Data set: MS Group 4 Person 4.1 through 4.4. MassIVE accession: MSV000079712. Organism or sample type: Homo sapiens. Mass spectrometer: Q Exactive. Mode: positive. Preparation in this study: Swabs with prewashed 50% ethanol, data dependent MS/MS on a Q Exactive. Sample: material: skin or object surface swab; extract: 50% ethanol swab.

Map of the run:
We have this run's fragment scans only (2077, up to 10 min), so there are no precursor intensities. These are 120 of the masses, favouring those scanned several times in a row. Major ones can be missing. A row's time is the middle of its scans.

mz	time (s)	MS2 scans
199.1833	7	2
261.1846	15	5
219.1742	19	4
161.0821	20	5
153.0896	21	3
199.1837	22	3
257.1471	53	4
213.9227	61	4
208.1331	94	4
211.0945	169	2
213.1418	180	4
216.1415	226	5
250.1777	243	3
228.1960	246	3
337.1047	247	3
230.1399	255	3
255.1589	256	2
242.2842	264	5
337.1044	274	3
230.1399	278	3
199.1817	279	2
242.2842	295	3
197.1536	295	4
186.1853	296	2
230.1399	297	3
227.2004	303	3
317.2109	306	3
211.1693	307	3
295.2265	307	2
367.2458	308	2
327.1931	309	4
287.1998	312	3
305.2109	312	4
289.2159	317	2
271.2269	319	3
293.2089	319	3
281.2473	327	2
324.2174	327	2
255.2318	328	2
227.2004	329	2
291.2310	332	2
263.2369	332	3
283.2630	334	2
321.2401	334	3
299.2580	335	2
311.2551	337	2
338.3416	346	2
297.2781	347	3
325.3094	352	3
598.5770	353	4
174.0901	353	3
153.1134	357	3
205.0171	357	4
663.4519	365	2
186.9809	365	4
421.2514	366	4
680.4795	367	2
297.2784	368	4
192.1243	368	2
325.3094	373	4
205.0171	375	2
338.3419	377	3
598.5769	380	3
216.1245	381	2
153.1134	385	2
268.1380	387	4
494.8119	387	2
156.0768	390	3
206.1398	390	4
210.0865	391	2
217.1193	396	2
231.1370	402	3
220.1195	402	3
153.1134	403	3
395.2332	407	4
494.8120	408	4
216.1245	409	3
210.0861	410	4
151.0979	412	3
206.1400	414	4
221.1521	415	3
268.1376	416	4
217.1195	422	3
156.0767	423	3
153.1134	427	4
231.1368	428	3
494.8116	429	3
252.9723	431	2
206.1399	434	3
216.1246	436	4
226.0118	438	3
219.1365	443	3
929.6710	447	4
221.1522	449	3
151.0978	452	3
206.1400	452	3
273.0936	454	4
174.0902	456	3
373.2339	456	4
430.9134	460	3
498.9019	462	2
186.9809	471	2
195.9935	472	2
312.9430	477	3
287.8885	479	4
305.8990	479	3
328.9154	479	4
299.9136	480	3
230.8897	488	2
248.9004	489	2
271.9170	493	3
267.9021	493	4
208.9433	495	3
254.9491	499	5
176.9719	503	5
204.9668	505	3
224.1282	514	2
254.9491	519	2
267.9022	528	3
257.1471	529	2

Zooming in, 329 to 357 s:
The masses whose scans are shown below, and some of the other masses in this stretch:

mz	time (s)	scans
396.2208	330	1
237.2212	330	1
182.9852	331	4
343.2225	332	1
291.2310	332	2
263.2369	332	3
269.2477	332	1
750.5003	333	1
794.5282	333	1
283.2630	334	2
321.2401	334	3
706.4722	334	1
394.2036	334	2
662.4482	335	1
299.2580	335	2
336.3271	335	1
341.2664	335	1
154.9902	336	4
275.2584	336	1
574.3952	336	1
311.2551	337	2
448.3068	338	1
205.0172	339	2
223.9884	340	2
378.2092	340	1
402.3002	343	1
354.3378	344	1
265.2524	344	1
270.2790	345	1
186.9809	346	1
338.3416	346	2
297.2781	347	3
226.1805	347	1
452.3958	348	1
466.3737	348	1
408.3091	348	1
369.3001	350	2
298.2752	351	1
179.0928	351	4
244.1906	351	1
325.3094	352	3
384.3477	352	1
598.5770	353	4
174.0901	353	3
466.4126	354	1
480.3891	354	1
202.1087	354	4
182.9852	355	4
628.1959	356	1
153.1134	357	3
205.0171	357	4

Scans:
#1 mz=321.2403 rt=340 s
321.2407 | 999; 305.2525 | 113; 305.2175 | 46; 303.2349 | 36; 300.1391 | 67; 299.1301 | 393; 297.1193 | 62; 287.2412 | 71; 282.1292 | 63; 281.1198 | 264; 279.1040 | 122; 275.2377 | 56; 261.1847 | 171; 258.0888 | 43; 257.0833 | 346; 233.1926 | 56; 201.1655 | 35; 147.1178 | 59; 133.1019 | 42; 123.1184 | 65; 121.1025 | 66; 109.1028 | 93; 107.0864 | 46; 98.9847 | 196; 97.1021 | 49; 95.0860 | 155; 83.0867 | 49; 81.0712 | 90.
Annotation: Tentative composition C18H34NaO3+. This scan alone may not settle the call.

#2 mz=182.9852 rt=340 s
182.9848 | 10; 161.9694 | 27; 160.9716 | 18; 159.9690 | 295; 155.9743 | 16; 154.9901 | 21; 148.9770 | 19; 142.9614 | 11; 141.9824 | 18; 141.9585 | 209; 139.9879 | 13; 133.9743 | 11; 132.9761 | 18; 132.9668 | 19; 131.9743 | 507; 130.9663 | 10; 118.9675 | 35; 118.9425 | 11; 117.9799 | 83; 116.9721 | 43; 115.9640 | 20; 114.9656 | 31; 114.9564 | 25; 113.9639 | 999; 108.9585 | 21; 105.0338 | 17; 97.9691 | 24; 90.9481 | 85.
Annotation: Reads as inorganic or metal-containing ion. Estimated probability 0.80.

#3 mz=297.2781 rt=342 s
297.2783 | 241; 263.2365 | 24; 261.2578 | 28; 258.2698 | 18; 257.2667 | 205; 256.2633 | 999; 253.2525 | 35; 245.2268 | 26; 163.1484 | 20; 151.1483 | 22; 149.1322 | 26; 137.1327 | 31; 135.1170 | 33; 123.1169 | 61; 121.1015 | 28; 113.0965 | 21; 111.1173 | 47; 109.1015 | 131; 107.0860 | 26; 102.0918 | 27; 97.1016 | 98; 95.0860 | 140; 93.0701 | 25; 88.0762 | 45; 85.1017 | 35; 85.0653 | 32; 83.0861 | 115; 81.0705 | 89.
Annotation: Likely formula C19H36O2 ([M+H]+, ion C19H37O2+). Much of the strong signal is not assigned to this ion.

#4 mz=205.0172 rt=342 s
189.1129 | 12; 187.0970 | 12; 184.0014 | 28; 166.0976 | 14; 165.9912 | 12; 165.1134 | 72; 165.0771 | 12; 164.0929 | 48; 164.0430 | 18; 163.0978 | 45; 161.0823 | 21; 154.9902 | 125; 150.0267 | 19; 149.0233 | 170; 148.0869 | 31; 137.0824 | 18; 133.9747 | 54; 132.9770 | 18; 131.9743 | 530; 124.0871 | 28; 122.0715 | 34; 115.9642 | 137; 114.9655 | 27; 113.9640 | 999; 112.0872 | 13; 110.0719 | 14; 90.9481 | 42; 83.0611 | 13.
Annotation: Probably not a sample metabolite as such: iron adduct ion, FeC7H9N4+. Estimated probability 0.77.

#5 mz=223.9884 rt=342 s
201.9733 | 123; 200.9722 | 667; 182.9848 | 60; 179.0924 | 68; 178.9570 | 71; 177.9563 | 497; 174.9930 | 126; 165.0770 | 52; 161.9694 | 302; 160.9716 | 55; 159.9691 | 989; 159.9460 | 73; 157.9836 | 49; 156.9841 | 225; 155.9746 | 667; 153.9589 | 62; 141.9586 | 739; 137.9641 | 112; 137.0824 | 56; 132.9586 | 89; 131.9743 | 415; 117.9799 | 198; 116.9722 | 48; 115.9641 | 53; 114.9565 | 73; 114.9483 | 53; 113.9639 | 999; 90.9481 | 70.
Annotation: Reads as inorganic or metal-containing ion. Estimated probability 0.80.

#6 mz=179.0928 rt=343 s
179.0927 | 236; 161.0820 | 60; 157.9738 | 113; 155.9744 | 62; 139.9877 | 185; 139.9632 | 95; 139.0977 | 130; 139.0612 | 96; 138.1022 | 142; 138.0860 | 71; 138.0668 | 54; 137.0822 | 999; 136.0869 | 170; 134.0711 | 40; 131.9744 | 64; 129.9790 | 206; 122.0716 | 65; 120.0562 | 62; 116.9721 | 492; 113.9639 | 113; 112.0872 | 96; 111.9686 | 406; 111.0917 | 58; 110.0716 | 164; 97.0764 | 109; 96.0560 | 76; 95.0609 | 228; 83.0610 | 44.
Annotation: Likely formula C8H10N4O ([M+H]+, ion C8H11N4O+). Estimated probability 0.81.
Peaks:
  83.0610 = C4H7N2+ (loss of C4H4N2O)
  95.0609 = C5H7N2+ (loss of C3H4N2O)
  96.0560 = C4H6N3+ (loss of C4H5NO)
  97.0764 = C5H9N2+ (loss of C3H2N2O)
  110.0716 = C5H8N3+ (loss of C3H3NO)
  111.0917 = C6H11N2+ (loss of C2N2O)
  112.0872 = C5H10N3+ (loss of C3HNO)
  120.0562 = C6H6N3+ (loss of C2H5NO)
  122.0716 = C6H8N3+ (loss of C2H3NO)
  134.0711 = C7H8N3+ (loss of CH3NO)
  136.0869 = C7H10N3+ (loss of HNCO)
  137.0822 = C6H9N4+ (loss of C2H2O)
  138.0668 = C6H8N3O+ (loss of C2H3N)
  139.0612 = C5H7N4O+ (loss of C3H4)
  161.0820 = C8H9N4+ (loss of H2O)
  179.0927 = C8H11N4O+ (precursor)

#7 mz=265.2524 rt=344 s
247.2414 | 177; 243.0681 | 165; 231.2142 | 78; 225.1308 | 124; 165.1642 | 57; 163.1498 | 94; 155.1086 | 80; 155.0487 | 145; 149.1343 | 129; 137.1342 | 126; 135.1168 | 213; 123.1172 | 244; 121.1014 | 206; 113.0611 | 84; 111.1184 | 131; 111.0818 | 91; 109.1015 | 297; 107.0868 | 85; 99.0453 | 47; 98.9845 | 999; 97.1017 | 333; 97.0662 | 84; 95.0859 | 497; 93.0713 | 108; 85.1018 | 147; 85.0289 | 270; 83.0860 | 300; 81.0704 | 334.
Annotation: Low-mass fragments fit 165.1642 C12H21+, 135.1168 C10H15+, 123.1172 C9H15+, 121.1014 C9H13+, 109.1015 C8H13+, 97.1017 C7H13+, 95.0859 C7H11+, 85.1018 C6H13+, 83.0860 C6H11+, 81.0704 C6H9+.

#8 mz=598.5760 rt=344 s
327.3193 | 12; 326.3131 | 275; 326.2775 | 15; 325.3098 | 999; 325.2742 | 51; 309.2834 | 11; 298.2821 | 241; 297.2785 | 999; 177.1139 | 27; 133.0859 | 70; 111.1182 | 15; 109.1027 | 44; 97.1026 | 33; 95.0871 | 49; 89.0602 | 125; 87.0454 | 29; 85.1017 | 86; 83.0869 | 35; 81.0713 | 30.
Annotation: Likely formula C37H72O4 ([M+NH4]+, ion C37H76NO4+).

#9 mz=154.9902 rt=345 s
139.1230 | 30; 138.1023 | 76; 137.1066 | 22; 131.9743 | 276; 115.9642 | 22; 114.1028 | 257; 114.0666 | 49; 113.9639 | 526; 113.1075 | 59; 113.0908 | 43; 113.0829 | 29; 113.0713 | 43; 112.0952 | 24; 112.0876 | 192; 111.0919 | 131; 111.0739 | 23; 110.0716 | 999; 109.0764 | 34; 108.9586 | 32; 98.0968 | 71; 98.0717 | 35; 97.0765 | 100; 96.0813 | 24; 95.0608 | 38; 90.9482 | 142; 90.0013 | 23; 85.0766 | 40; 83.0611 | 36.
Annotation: Probably not a sample metabolite as such: iron adduct ion, FeC4H7N2O+. This scan alone may not settle the call. Estimated probability 0.93.

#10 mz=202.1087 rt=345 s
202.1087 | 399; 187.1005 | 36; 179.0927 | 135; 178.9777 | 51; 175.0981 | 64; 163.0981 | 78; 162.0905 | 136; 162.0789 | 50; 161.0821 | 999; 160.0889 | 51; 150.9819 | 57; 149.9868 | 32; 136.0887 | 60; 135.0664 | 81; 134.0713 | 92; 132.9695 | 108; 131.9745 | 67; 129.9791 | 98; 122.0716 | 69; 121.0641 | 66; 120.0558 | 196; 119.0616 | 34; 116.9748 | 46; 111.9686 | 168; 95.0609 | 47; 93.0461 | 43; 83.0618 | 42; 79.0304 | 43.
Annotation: Tentative composition C10H12N5+. Estimated probability 0.86.
Peaks:
  95.0609 = C5H7N2+
  120.0558 = C6H6N3+ (loss of C4H6N2)
  122.0716 = C6H8N3+ (loss of C4H4N2)
  134.0713 = C7H8N3+ (loss of C3H4N2)
  135.0664 = C6H7N4+ (loss of C4H5N)
  161.0821 = C8H9N4+ (loss of C2H3N)
  162.0789 = C7H8N5+ (loss of C3H4)
  162.0905 = C8H10N4+•
  163.0981 = C8H11N4+ (loss of C2HN)
  175.0981 = C9H11N4+ (loss of HCN)
  202.1087 = C10H12N5+ (precursor)

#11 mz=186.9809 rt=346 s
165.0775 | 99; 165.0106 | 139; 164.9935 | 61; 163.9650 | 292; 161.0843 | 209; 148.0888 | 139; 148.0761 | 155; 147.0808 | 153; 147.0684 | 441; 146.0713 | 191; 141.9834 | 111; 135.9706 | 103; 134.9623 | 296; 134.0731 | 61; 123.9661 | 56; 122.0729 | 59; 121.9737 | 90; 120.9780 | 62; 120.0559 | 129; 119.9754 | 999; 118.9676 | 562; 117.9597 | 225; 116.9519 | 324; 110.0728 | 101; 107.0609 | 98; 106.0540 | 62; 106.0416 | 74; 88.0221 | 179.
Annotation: Reads as inorganic or metal-containing ion. This scan alone may not settle the call. Estimated probability 0.78.

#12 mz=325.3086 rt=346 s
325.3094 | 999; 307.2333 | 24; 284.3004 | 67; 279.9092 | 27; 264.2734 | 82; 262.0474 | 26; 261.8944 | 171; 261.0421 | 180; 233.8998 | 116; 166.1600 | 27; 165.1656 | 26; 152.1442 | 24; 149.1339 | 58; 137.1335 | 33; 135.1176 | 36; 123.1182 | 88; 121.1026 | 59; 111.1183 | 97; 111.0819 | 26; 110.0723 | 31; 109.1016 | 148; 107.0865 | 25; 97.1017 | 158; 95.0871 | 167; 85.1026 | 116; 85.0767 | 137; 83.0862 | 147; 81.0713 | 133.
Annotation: The ion is C21H41O2+. This scan alone may not settle the call.

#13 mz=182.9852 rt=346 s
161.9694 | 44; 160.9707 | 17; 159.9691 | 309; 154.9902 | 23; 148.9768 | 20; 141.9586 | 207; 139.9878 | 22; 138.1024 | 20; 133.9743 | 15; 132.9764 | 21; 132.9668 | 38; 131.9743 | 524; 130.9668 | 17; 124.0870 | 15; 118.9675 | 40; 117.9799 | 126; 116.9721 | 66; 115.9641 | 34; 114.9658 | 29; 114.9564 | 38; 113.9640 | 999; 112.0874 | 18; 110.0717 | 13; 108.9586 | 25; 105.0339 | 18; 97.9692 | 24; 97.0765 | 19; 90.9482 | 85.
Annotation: Reads as inorganic or metal-containing ion. Estimated probability 0.80.

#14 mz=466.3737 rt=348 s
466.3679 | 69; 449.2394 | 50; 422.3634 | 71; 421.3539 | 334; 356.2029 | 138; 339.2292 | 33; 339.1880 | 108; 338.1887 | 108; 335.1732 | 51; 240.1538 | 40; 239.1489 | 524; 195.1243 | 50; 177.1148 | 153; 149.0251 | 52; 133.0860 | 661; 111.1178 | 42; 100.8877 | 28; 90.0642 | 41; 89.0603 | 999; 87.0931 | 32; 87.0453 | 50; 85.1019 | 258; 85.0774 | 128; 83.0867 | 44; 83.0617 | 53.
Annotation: Likely formula C24H48O7 ([M+NH4]+, ion C24H52NO7+). Estimated probability 0.93. Class: Carboxylic acids and derivatives.
Peaks:
  83.0867 = C6H11+
  85.1019 = C6H13+
  87.0453 = C4H7O2+
  111.1178 = C8H15+
  195.1243 = C8H19O5+
  239.1489 = C10H23O6+
  421.3539 = C23H49O6+ (loss of CH3NO)

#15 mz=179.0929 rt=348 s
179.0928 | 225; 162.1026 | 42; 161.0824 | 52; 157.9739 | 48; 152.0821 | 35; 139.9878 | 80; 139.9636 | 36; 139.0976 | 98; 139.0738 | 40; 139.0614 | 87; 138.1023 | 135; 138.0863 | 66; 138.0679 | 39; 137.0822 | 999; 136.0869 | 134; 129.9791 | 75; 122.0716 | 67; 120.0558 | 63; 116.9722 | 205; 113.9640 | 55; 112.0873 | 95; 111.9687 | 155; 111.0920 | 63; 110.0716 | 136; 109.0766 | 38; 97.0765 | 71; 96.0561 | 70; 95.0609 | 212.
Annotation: Likely formula C8H10N4O ([M+H]+, ion C8H11N4O+). Estimated probability 0.83.
Peaks:
  95.0609 = C5H7N2+ (loss of C3H4N2O)
  96.0561 = C4H6N3+ (loss of C4H5NO)
  97.0765 = C5H9N2+ (loss of C3H2N2O)
  110.0716 = C5H8N3+ (loss of C3H3NO)
  111.0920 = C6H11N2+ (loss of C2N2O)
  112.0873 = C5H10N3+ (loss of C3HNO)
  120.0558 = C6H6N3+ (loss of C2H5NO)
  122.0716 = C6H8N3+ (loss of C2H3NO)
  136.0869 = C7H10N3+ (loss of HNCO)
  137.0822 = C6H9N4+ (loss of C2H2O)
  139.0614 = C5H7N4O+ (loss of C3H4)
  161.0824 = C8H9N4+ (loss of H2O)
  179.0928 = C8H11N4O+ (precursor)

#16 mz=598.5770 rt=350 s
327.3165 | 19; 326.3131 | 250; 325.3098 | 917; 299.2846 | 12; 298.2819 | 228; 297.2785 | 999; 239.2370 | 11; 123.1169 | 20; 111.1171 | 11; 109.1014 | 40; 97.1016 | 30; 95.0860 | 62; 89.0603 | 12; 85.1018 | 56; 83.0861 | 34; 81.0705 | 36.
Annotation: Likely formula C37H72O4 ([M+NH4]+, ion C37H76NO4+). Estimated probability 0.99. Class: Fatty Acyls.
Candidates for C37H72O4 [M+NH4]+, with the chance of each:
  2-hexadecanoyloxypropyl octadecanoate, CCCCCCCCCCCCCCCCCC(=O)OCC(C)OC(=O)CCCCCCCCCCCCCCC 0.23
  1-hexadecanoyloxypropan-2-yl octadecanoate, CCCCCCCCCCCCCCCCCC(=O)OC(C)COC(=O)CCCCCCCCCCCCCCC 0.17
  3-hexadecanoyloxypropyl octadecanoate, CCCCCCCCCCCCCCCCCC(=O)OCCCOC(=O)CCCCCCCCCCCCCCC 0.03
  none of these 0.57
Peaks:
  85.1018 = C6H13+
  95.0860 = C7H11+
  297.2785 = C19H37O2+
  325.3098 = C21H41O2+

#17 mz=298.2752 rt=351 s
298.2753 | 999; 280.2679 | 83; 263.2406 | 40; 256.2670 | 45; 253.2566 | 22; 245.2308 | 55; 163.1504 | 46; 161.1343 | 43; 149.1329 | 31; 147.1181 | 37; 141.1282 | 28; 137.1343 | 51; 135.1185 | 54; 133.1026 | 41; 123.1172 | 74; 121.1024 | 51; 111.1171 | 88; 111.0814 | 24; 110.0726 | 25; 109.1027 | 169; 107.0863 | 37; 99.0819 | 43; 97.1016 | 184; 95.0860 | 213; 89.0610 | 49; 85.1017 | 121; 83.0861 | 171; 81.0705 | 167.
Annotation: The ion is C18H36NO2+. Estimated probability 1.00.
Peaks:
  81.0705 = C6H9+
  83.0861 = C6H11+
  85.1017 = C6H13+
  95.0860 = C7H11+
  97.1016 = C7H13+
  107.0863 = C8H11+
  111.0814 = C7H11O+
  111.1171 = C8H15+
  121.1024 = C9H13+
  123.1172 = C9H15+
  133.1026 = C10H13+
  141.1282 = C9H17O+
  147.1181 = C11H15+
  149.1329 = C11H17+
  298.2753 = C18H36NO2+ (precursor)

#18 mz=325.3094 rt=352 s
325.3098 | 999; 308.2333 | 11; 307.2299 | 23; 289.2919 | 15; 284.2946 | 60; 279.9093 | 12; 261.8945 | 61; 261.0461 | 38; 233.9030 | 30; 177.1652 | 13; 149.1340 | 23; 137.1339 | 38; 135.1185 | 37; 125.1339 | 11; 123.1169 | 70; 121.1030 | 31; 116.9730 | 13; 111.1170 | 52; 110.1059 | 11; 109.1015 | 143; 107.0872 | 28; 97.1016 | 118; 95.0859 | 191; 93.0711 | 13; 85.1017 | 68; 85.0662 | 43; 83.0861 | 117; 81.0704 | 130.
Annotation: Likely formula C21H40O2 ([M+H]+, ion C21H41O2+). Estimated probability 0.75.
Peaks:
  81.0704 = C6H9+
  83.0861 = C6H11+
  85.1017 = C6H13+
  93.0711 = C7H9+
  95.0859 = C7H11+
  97.1016 = C7H13+
  109.1015 = C8H13+
  111.1170 = C8H15+
  123.1169 = C9H15+
  125.1339 = C9H17+
  137.1339 = C10H17+
  177.1652 = C13H21+
  325.3098 = C21H41O2+ (precursor)

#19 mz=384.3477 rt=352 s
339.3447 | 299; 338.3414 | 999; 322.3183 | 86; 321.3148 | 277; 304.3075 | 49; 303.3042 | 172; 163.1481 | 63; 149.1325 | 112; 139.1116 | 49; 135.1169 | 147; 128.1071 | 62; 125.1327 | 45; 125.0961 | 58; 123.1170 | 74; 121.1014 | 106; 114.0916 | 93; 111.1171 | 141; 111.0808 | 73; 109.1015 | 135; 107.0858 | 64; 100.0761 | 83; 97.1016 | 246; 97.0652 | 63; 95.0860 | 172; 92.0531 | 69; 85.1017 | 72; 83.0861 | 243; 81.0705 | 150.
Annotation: Likely formula C23H45NO3 ([M+H]+, ion C23H46NO3+). Estimated probability 0.96.
Candidates for C23H45NO3 [M+H]+, with the chance of each:
  23-amino-23-oxotricosanoic acid, NC(=O)CCCCCCCCCCCCCCCCCCCCCC(=O)O 0.04
  2-amino-8-oxotricosanoic acid, CCCCCCCCCCCCCCCC(=O)CCCCCC(N)C(=O)O 0.04
  none of these 0.92
Peaks:
  81.0705 = C6H9+
  83.0861 = C6H11+
  85.1017 = C6H13+
  95.0860 = C7H11+
  97.0652 = C6H9O+
  97.1016 = C7H13+
  100.0761 = C5H10NO+
  107.0858 = C8H11+
  109.1015 = C8H13+
  111.0808 = C7H11O+
  111.1171 = C8H15+
  114.0916 = C6H12NO+
  121.1014 = C9H13+
  123.1170 = C9H15+
  125.0961 = C8H13O+
  125.1327 = C9H17+
  128.1071 = C7H14NO+
  135.1169 = C10H15+
  139.1116 = C9H15O+
  149.1325 = C11H17+
  163.1481 = C12H19+
  338.3414 = C22H44NO+ (loss of CH2O2)

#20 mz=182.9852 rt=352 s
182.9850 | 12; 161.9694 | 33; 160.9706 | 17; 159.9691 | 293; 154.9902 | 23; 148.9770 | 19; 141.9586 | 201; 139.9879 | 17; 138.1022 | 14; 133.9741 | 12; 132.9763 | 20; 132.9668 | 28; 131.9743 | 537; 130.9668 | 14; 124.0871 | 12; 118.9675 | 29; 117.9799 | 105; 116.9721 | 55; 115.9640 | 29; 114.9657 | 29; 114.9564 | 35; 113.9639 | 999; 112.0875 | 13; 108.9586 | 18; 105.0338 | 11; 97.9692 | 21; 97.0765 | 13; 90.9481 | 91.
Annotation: Reads as inorganic or metal-containing ion. Estimated probability 0.80.

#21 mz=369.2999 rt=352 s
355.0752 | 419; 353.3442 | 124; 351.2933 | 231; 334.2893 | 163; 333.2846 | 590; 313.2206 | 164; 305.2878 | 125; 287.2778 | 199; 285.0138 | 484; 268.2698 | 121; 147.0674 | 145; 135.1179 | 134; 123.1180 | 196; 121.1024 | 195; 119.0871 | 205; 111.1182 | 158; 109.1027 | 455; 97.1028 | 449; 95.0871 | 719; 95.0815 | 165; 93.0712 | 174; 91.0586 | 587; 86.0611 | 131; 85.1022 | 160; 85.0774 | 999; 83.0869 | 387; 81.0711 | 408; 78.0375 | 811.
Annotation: Tentative composition C22H41O4+. This ion alone may not settle the call. Much of the strong signal is not assigned to this ion.

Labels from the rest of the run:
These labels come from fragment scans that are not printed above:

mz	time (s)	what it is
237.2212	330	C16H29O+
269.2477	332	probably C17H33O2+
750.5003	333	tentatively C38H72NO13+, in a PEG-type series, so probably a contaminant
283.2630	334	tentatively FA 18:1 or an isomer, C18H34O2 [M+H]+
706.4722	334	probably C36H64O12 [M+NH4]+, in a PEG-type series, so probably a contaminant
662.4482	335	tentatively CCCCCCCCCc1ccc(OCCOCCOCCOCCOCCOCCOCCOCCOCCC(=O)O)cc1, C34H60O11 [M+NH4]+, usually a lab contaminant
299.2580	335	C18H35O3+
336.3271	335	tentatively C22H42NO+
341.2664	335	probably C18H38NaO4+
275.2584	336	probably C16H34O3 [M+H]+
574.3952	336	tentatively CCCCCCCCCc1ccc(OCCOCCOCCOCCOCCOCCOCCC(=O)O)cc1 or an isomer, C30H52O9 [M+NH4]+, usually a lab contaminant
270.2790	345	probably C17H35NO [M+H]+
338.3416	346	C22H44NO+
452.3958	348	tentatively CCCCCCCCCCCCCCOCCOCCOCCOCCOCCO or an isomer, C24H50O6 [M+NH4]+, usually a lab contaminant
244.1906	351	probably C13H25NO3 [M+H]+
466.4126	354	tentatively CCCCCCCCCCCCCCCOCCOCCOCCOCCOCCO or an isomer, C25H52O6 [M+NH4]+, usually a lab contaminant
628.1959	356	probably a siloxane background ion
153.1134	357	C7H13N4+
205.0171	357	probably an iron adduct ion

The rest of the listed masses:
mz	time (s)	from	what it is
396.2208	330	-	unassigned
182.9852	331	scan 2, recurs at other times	probably an inorganic or metal-containing ion (perhaps background, or a peak's tail)
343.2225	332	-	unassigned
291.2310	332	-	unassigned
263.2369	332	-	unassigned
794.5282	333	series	likely an ethoxylated polymer, in a series with steps of C2H4O
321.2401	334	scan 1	tentatively C18H34NaO3+
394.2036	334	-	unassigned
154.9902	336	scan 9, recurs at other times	probably an iron adduct ion (perhaps background, or a peak's tail)
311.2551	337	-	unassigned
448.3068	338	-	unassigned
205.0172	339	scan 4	probably an iron adduct ion
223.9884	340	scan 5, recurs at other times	probably an inorganic or metal-containing ion (perhaps background, or a peak's tail)
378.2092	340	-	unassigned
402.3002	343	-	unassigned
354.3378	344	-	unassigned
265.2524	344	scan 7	unassigned
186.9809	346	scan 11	probably an inorganic or metal-containing ion
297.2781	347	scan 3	probably C19H36O2 [M+H]+ (the spectrum may be mixed)
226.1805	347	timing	probably [M+H-H2O]+ of the molecule that gives 244.1906 (C13H25NO3)
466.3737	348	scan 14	probably C24H48O7 [M+NH4]+
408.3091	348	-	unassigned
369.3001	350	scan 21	tentatively C22H41O4+ (the spectrum may be mixed)
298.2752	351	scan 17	C18H36NO2+
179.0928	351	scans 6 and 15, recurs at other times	probably C8H10N4O [M+H]+ (perhaps background, or a peak's tail)
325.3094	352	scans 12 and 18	probably C21H40O2 [M+H]+
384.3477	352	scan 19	probably C23H45NO3 [M+H]+
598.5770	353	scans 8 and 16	probably C37H72O4 [M+NH4]+
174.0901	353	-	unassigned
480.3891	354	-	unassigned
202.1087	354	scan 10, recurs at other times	tentatively C10H12N5+ (perhaps background, or a peak's tail)
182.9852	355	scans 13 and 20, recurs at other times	probably an inorganic or metal-containing ion (perhaps background, or a peak's tail)

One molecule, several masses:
- At 351 s, 2 masses probably come from one molecule, C13H25NO3: 244.1906 [M+H]+ and 226.1805 [M+H-H2O]+.